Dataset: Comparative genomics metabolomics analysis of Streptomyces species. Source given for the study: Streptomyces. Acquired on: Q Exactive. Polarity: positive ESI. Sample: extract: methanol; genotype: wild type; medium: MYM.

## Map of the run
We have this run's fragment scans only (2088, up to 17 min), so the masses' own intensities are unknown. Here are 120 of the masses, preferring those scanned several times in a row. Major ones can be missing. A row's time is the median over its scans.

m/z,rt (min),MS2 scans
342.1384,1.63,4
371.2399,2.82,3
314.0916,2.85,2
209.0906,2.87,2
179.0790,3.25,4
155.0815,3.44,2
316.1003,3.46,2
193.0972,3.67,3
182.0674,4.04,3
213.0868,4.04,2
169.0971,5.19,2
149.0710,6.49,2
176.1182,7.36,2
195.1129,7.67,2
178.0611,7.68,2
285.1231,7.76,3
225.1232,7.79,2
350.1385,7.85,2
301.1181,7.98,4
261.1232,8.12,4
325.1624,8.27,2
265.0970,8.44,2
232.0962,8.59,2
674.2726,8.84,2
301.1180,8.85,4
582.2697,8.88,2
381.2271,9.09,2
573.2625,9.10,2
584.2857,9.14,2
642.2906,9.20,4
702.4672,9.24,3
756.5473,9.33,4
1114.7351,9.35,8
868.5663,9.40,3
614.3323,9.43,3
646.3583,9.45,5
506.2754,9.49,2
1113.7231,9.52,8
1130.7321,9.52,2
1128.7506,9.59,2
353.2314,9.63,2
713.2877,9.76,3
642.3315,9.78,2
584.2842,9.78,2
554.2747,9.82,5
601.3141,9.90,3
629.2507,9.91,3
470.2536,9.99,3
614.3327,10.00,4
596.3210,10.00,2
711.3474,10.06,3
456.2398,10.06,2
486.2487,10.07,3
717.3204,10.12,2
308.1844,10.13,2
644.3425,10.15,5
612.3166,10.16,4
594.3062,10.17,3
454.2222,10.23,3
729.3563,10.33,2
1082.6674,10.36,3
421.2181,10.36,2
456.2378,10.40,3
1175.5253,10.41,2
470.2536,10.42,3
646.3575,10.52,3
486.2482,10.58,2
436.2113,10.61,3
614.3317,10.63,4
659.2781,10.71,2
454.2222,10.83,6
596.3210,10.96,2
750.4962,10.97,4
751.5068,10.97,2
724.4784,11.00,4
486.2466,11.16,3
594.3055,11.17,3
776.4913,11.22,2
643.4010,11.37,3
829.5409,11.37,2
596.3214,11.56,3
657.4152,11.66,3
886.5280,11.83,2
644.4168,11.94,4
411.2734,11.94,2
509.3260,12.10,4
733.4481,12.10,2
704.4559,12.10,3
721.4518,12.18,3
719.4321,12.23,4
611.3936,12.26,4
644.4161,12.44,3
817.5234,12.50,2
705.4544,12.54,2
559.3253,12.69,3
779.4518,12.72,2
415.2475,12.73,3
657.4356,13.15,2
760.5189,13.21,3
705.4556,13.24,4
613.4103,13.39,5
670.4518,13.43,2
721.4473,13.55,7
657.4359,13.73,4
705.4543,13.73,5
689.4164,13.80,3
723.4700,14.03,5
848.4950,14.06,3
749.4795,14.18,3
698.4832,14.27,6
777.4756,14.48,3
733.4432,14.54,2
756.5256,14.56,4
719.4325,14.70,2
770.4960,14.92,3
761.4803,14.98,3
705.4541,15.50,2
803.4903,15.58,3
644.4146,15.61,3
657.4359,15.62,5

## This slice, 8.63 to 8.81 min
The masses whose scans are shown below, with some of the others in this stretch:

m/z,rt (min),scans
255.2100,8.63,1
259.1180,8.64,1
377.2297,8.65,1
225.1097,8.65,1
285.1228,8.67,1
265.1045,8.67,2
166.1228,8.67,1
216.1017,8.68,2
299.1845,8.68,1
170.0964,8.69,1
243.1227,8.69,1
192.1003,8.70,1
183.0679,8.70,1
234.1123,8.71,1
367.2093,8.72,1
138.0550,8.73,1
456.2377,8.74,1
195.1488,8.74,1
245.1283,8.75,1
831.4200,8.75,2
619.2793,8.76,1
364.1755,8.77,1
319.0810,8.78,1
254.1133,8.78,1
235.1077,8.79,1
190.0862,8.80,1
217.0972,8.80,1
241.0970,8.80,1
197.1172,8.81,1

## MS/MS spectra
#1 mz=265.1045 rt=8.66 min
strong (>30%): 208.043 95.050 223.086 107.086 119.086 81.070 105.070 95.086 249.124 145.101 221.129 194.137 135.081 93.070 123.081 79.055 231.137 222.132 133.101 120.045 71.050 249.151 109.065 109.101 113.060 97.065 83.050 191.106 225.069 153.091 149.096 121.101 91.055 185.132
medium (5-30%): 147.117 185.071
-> Composition C12H18NaO5+; not identified further. Another ion of the same compound would help confirm this.
Annotated peaks: 191.106 C12H15O2+; 153.091 C9H13O2+ (loss of C3H5NaO3); 149.096 C10H13O+ (loss of C2H5NaO4); 147.117 C11H15+ (loss of CH3NaO5); 145.101 C11H13+; 135.081 C9H11O+ (loss of C3H7NaO4); 133.101 C10H13+ (loss of C2H5NaO5); 123.081 C8H11O+ (loss of C4H7NaO4); 121.101 C9H13+ (loss of C3H5NaO5); 119.086 C9H11+ (loss of C3H7NaO5); 113.060 C6H9O2+ (loss of C6H9NaO3); 109.101 C8H13+ (loss of C4H5NaO5); 109.065 C7H9O+ (loss of C5H9NaO4); 107.086 C8H11+ (loss of C4H7NaO5); 105.070 C8H9+ (loss of C4H9NaO5); 97.065 C6H9O+ (loss of C6H9NaO4); 95.086 C7H11+ (loss of C5H7NaO5); 95.050 C6H7O+ (loss of C6H11NaO4); 93.070 C7H9+ (loss of C5H9NaO5); 91.055 C7H7+ (loss of C5H11NaO5); 83.050 C5H7O+ (loss of C7H11NaO4); 81.070 C6H9+ (loss of C6H9NaO5); 79.055 C6H7+ (loss of C6H11NaO5); 71.050 C4H7O+ (loss of C8H11NaO4)

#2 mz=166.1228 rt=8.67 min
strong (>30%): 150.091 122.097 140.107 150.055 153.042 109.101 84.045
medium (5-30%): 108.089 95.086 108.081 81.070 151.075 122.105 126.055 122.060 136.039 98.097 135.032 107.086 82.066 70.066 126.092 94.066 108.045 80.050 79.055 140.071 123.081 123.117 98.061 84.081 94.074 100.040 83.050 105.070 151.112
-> Ion formula probably C10H16NO+.
Annotated peaks: 150.091 C9H12NO+ (loss of CH4); 140.107 C8H14NO+ (loss of C2H2); 126.092 C7H12NO+ (loss of C3H4); 123.117 C9H15+ (loss of HNCO); 123.081 C8H11O+ (loss of C2H5N); 122.097 C8H12N+ (loss of C2H4O); 122.060 C7H8NO+ (loss of C3H8); 109.101 C8H13+ (loss of C2H3NO); 108.081 C7H10N+ (loss of C3H6O); 108.045 C6H6NO+ (loss of C4H10); 107.086 C8H11+ (loss of C2H5NO); 105.070 C8H9+ (loss of C2H7NO); 98.097 C6H12N+ (loss of C4H4O); 98.061 C5H8NO+ (loss of C5H8); 95.086 C7H11+ (loss of C3H5NO); 94.066 C6H8N+ (loss of C4H8O); 84.081 C5H10N+ (loss of C5H6O); 84.045 C4H6NO+ (loss of C6H10); 83.050 C5H7O+ (loss of C5H9N); 82.066 C5H8N+ (loss of C5H8O); 81.070 C6H9+ (loss of C4H7NO); 80.050 C5H6N+ (loss of C5H10O); 79.055 C6H7+ (loss of C4H9NO); 70.066 C4H8N+ (loss of C6H8O)

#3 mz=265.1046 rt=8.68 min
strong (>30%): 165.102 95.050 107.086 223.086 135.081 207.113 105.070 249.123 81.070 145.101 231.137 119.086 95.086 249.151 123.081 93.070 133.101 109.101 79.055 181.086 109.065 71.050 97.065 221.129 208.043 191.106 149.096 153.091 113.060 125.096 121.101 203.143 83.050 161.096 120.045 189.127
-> Composition C12H18NaO5+; not identified further. Another ion of the same compound would help confirm this.
Annotated peaks: 191.106 C12H15O2+; 181.086 C10H13O3+ (loss of C2H5NaO2); 161.096 C11H13O+; 153.091 C9H13O2+ (loss of C3H5NaO3); 149.096 C10H13O+ (loss of C2H5NaO4); 145.101 C11H13+; 135.081 C9H11O+ (loss of C3H7NaO4); 133.101 C10H13+ (loss of C2H5NaO5); 125.096 C8H13O+ (loss of C4H5NaO4); 123.081 C8H11O+ (loss of C4H7NaO4); 121.101 C9H13+ (loss of C3H5NaO5); 119.086 C9H11+ (loss of C3H7NaO5); 113.060 C6H9O2+ (loss of C6H9NaO3); 109.101 C8H13+ (loss of C4H5NaO5); 109.065 C7H9O+ (loss of C5H9NaO4); 107.086 C8H11+ (loss of C4H7NaO5); 105.070 C8H9+ (loss of C4H9NaO5); 97.065 C6H9O+ (loss of C6H9NaO4); 95.086 C7H11+ (loss of C5H7NaO5); 95.050 C6H7O+ (loss of C6H11NaO4); 93.070 C7H9+ (loss of C5H9NaO5); 83.050 C5H7O+ (loss of C7H11NaO4); 81.070 C6H9+ (loss of C6H9NaO5); 79.055 C6H7+ (loss of C6H11NaO5); 71.050 C4H7O+ (loss of C8H11NaO4)

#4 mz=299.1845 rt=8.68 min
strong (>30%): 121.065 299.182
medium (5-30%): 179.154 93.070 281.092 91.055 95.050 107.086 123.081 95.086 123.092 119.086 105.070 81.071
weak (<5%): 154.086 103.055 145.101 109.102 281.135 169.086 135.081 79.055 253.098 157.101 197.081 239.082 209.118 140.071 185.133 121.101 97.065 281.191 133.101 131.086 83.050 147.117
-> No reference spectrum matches. Candidate ion formulas, none certain: C16H27O5+ 0.17. By mass alone: 123.092 C7H11N2+, 123.081 C8H11O+, 121.065 C8H9O+, 119.086 C9H11+, 107.086 C8H11+, 105.070 C8H9+, 95.086 C7H11+, 95.050 C6H7O+, 93.070 C7H9+, 91.055 C7H7+, 81.071 C6H9+.

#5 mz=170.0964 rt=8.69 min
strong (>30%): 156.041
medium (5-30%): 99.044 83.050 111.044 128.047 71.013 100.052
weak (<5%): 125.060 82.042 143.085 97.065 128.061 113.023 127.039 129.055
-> Ion formula probably C12H12N+. May be an in-source fragment. Much of the strong signal is not assigned to this ion.

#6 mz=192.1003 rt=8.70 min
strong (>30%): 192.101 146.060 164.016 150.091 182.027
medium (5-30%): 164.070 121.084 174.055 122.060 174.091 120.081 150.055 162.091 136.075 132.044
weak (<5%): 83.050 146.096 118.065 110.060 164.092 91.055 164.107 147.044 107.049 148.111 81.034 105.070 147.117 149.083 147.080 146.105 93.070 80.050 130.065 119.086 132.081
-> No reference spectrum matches. No confident formula. Precursor loses H2O to 174.091, C2H4 to 164.070, C2H2O to 150.091, C2H6O to 146.060. By mass alone: 164.107 C10H14NO+, 164.092 C6H14NO4+, 150.091 C9H12NO+, 147.080 C10H11O+, 146.096 C10H12N+, 146.060 C9H8NO+, 132.081 C9H10N+, 130.065 C9H8N+, 122.060 C7H8NO+, 120.081 C8H10N+, 119.086 C9H11+, 118.065 C8H8N+, 110.060 C6H8NO+, 107.049 C7H7O+, 105.070 C8H9+, 93.070 C7H9+, 83.050 C5H7O+, 81.034 C5H5O+, 80.050 C5H6N+. Possible markers: 120.081 (phenylalanine immonium).

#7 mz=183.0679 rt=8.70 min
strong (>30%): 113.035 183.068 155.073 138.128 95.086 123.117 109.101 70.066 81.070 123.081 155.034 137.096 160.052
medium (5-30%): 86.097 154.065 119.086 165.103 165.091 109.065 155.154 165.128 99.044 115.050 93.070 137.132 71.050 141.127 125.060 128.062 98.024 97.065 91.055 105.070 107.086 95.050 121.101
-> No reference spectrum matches. No confident formula. Precursor loses CO to 155.073. By mass alone: 119.086 C9H11+, 107.086 C8H11+, 105.070 C8H9+, 95.086 C7H11+, 93.070 C7H9+, 91.055 C7H7+, 81.070 C6H9+, 70.066 C4H8N+. Possible markers: 70.066 (proline immonium).

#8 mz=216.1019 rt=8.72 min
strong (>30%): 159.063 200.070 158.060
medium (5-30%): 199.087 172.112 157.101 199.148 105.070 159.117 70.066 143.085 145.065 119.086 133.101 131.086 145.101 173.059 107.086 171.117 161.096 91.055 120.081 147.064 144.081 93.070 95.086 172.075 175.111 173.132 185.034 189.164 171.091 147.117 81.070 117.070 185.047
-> Composition C13H14NO2+; not identified further. A better scan would help confirm this.
Annotated peaks: 200.070 C12H10NO2+ (loss of CH4); 173.059 C11H9O2+ (loss of C2H5N); 172.112 C12H14N+ (loss of CO2); 172.075 C11H10NO+ (loss of C2H4O); 161.096 C11H13O+ (loss of C2HNO); 158.060 C10H8NO+ (loss of C3H6O); 157.101 C12H13+ (loss of CHNO2); 145.101 C11H13+ (loss of C2HNO2); 145.065 C10H9O+ (loss of C3H5NO); 144.081 C10H10N+ (loss of C3H4O2); 143.085 C11H11+ (loss of C2H3NO2); 133.101 C10H13+ (loss of C3HNO2); 131.086 C10H11+ (loss of C3H3NO2); 120.081 C8H10N+ (loss of C5H4O2); 119.086 C9H11+ (loss of C4H3NO2); 117.070 C9H9+ (loss of C4H5NO2); 107.086 C8H11+ (loss of C5H3NO2); 105.070 C8H9+ (loss of C5H5NO2); 95.086 C7H11+ (loss of C6H3NO2); 93.070 C7H9+ (loss of C6H5NO2); 91.055 C7H7+ (loss of C6H7NO2); 81.070 C6H9+ (loss of C7H5NO2)

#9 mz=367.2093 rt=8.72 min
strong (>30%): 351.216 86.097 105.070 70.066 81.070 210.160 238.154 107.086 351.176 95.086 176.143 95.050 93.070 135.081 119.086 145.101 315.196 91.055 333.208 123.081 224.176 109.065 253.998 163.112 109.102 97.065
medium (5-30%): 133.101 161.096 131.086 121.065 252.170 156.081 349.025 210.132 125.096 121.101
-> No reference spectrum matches. No confident formula. By mass alone: 163.112 C11H15O+, 161.096 C11H13O+, 156.081 C11H10N+, 145.101 C11H13+, 135.081 C9H11O+, 133.101 C10H13+, 131.086 C10H11+, 125.096 C8H13O+, 123.081 C8H11O+, 121.101 C9H13+, 121.065 C8H9O+, 119.086 C9H11+, 109.102 C8H13+, 109.065 C7H9O+, 107.086 C8H11+, 105.070 C8H9+, 97.065 C6H9O+, 95.086 C7H11+, 95.050 C6H7O+, 93.070 C7H9+, 91.055 C7H7+, 86.097 C5H12N+, 81.070 C6H9+, 70.066 C4H8N+. Possible markers: 91.055 (benzyl or tropylium), 86.097 (leucine or isoleucine immonium), 70.066 (proline immonium).

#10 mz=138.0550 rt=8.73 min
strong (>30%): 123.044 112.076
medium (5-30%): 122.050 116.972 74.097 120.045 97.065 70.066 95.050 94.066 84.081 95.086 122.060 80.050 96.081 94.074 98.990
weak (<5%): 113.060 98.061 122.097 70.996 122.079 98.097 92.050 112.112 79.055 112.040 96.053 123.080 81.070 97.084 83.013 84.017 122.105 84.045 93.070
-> Composition C7H8NO2+; not identified further.

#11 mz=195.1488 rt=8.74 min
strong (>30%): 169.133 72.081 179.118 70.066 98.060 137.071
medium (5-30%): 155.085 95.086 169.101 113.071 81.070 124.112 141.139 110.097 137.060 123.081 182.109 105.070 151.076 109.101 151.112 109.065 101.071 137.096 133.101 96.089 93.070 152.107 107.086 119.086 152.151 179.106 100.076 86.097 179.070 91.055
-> Ion formula probably C11H19N2O+. A better scan would help confirm this.
Annotated peaks: 179.118 C10H15N2O+ (loss of CH4); 169.133 C9H17N2O+ (loss of C2H2); 152.107 C9H14NO+ (loss of C2H5N); 151.112 C10H15O+ (loss of CH4N2); 141.139 C8H17N2+ (loss of C3H2O); 137.096 C9H13O+ (loss of C2H6N2); 137.071 C7H9N2O+ (loss of C4H10); 133.101 C10H13+ (loss of CH6N2O); 124.112 C8H14N+ (loss of C3H5NO); 123.081 C8H11O+ (loss of C3H8N2); 119.086 C9H11+ (loss of C2H8N2O); 113.071 C5H9N2O+ (loss of C6H10); 110.097 C7H12N+ (loss of C4H7NO); 109.101 C8H13+ (loss of C3H6N2O); 109.065 C7H9O+ (loss of C4H10N2); 107.086 C8H11+ (loss of C3H8N2O); 105.070 C8H9+ (loss of C3H10N2O); 101.071 C4H9N2O+ (loss of C7H10); 100.076 C5H10NO+ (loss of C6H9N); 98.060 C5H8NO+ (loss of C6H11N); 95.086 C7H11+ (loss of C4H8N2O); 93.070 C7H9+ (loss of C4H10N2O); 91.055 C7H7+ (loss of C4H12N2O); 86.097 C5H12N+ (loss of C6H7NO); 81.070 C6H9+ (loss of C5H10N2O); 72.081 C4H10N+ (loss of C7H9NO); 70.066 C4H8N+ (loss of C7H11NO)

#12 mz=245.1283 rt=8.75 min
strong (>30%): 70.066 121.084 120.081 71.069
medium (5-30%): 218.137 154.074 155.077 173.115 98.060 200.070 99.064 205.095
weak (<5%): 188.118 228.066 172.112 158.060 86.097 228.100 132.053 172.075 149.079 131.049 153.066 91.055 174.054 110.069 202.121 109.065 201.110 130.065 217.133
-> [M+H]+ of C14H16N2O2; probably cyclo(L-Phe-D-Pro), O=C1NC(Cc2ccccc2)C(=O)N2CCCC12 or a near isomer. Likely class: Carboxylic acids and derivatives.
Annotated peaks: 200.070 C12H10NO2+ (loss of C2H7N); 154.074 C7H10N2O2+•; 120.081 C8H10N+ (loss of C6H7NO2); 98.060 C5H8NO+ (loss of C9H9NO); 70.066 C4H8N+ (loss of C10H9NO2)

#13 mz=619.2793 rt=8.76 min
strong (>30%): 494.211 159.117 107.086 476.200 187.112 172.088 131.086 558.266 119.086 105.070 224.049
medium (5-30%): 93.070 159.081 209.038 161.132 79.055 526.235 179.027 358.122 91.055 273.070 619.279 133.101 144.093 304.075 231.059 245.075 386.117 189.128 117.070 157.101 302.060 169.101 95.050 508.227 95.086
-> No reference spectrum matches. Candidate ion formulas, none certain: C30H43N4O8S+ 0.09. By mass alone: 169.101 C13H13+, 161.132 C12H17+, 159.117 C12H15+, 157.101 C12H13+, 133.101 C10H13+, 131.086 C10H11+, 119.086 C9H11+, 117.070 C9H9+, 107.086 C8H11+, 105.070 C8H9+, 95.086 C7H11+, 95.050 C6H7O+, 93.070 C7H9+, 91.055 C7H7+, 79.055 C6H7+. Possible markers: 91.055 (benzyl or tropylium).

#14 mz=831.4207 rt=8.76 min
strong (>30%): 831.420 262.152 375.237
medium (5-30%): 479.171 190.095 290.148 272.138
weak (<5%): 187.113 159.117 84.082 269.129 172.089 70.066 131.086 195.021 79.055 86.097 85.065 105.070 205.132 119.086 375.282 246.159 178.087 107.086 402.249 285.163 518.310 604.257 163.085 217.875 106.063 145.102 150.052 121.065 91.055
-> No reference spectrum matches. No confident formula. By mass alone: 159.117 C12H15+, 131.086 C10H11+, 84.082 C5H10N+.

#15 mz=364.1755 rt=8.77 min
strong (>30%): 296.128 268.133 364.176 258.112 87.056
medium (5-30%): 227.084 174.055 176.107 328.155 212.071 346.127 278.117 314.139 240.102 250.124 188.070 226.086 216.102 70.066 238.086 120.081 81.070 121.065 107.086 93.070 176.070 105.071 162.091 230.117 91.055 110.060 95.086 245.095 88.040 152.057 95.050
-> Ion C19H26NO6+, likely [M+H]+ of C19H25NO6; structure open.
Annotated peaks: 364.176 C19H26NO6+ precursor; 328.155 C19H22NO4+ (loss of 2 H2O); 314.139 C18H20NO4+; 296.128 C18H18NO3+; 278.117 C18H16NO2+; 268.133 C17H18NO2+; 258.112 C15H16NO3+ (loss of C4H10O3); 250.124 C17H16NO+; 230.117 C14H16NO2+ (loss of C5H10O4); 216.102 C13H14NO2+ (loss of C6H12O4); 188.070 C11H10NO2+ (loss of C8H16O4); 176.107 C11H14NO+ (loss of C8H12O5); 176.070 C10H10NO2+ (loss of C9H16O4); 174.055 C10H8NO2+ (loss of C9H18O4); 162.091 C10H12NO+; 121.065 C8H9O+; 120.081 C8H10N+; 110.060 C6H8NO+; 107.086 C8H11+; 105.071 C8H9+; 95.086 C7H11+; 95.050 C6H7O+; 93.070 C7H9+; 91.055 C7H7+; 88.040 C3H6NO2+; 81.070 C6H9+; 70.066 C4H8N+

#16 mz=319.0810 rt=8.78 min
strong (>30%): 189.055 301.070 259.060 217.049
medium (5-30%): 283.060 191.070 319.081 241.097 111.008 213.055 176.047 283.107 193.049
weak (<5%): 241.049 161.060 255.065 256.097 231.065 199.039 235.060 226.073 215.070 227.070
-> [M+H]+ of C16H14O7, probably Octoketide 4b, Cc1cc(O)cc2c1C(=O)CC(O)(Cc1cc(=O)cc(O)o1)O2.
Annotated peaks: 319.081 C16H15O7+ precursor; 301.070 C16H13O6+ (loss of H2O); 283.060 C16H11O5+ (loss of 2 H2O); 259.060 C14H11O5+ (loss of C2H4O2); 241.049 C14H9O4+ (loss of C2H6O3); 217.049 C12H9O4+ (loss of C4H6O3); 213.055 C13H9O3+ (loss of C3H6O4); 193.049 C10H9O4+ (loss of C6H6O3); 191.070 C11H11O3+ (loss of C5H4O4); 189.055 C11H9O3+ (loss of C5H6O4); 161.060 C10H9O2+ (loss of C6H6O5); 111.008 C5H3O3+
Structure candidates for C16H14O7 [M+H]+, most likely first: 0.71 Octoketide 4b, Cc1cc(O)cc2c1C(=O)CC(O)(Cc1cc(=O)cc(O)o1)O2; 0.04 CC1(O)CC(=O)c2c(Cc3cc(O)cc(=O)o3)cc(O)cc2O1; 0.25 none of these

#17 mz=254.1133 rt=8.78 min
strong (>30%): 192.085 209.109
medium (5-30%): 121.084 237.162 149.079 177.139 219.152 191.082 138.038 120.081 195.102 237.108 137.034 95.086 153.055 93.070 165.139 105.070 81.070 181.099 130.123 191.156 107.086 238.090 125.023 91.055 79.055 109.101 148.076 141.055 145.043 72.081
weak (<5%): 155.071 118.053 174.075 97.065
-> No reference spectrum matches. No confident formula. By mass alone: 153.055 C8H9O3+, 148.076 C9H10NO+, 141.055 C7H9O3+, 137.034 C6H5N2O2+, 130.123 C7H16NO+, 125.023 C6H5O3+, 120.081 C8H10N+, 95.086 C7H11+, 93.070 C7H9+, 91.055 C7H7+, 81.070 C6H9+, 79.055 C6H7+, 72.081 C4H10N+.

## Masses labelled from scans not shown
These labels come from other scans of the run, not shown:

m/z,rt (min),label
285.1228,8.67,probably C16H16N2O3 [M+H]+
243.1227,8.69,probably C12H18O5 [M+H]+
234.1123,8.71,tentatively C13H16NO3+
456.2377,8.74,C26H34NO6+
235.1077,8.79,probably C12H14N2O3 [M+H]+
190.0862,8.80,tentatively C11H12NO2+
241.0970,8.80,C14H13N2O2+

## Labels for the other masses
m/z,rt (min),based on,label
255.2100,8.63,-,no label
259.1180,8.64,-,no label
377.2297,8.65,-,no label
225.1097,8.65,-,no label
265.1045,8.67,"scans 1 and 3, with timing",probably [M+Na]+ of the molecule that gives 243.1227 (C12H18O5)
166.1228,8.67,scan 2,tentatively C10H16NO+
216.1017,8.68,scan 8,probably C13H14NO2+
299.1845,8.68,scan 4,no label
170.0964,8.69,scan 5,tentatively C12H12N+ (the spectrum may be mixed)
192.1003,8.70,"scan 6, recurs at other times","no label (perhaps background, or a peak's tail)"
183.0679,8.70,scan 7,no label
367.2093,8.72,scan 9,no label
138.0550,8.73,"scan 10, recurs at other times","probably C7H8NO2+ (perhaps background, or a peak's tail)"
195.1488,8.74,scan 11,tentatively C11H19N2O+
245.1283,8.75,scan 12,"likely cyclo(L-Phe-D-Pro) or an isomer, C14H16N2O2 [M+H]+"
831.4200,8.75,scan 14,no label
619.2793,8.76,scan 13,no label
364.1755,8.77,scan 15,probably C19H25NO6 [M+H]+
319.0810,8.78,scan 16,"likely Octoketide 4b, C16H14O7 [M+H]+"
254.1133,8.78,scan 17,no label
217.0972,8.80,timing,probably [M+H-H2O]+ of the molecule that gives 235.1077 (C12H14N2O3)
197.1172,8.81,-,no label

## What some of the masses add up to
- At 8.69 min, 2 masses probably come from one molecule, C12H18O5: 243.1227 [M+H]+ and 265.1045 [M+Na]+.
- At 8.79 min, 2 masses probably come from one molecule, C12H14N2O3: 235.1077 [M+H]+ and 217.0972 [M+H-H2O]+.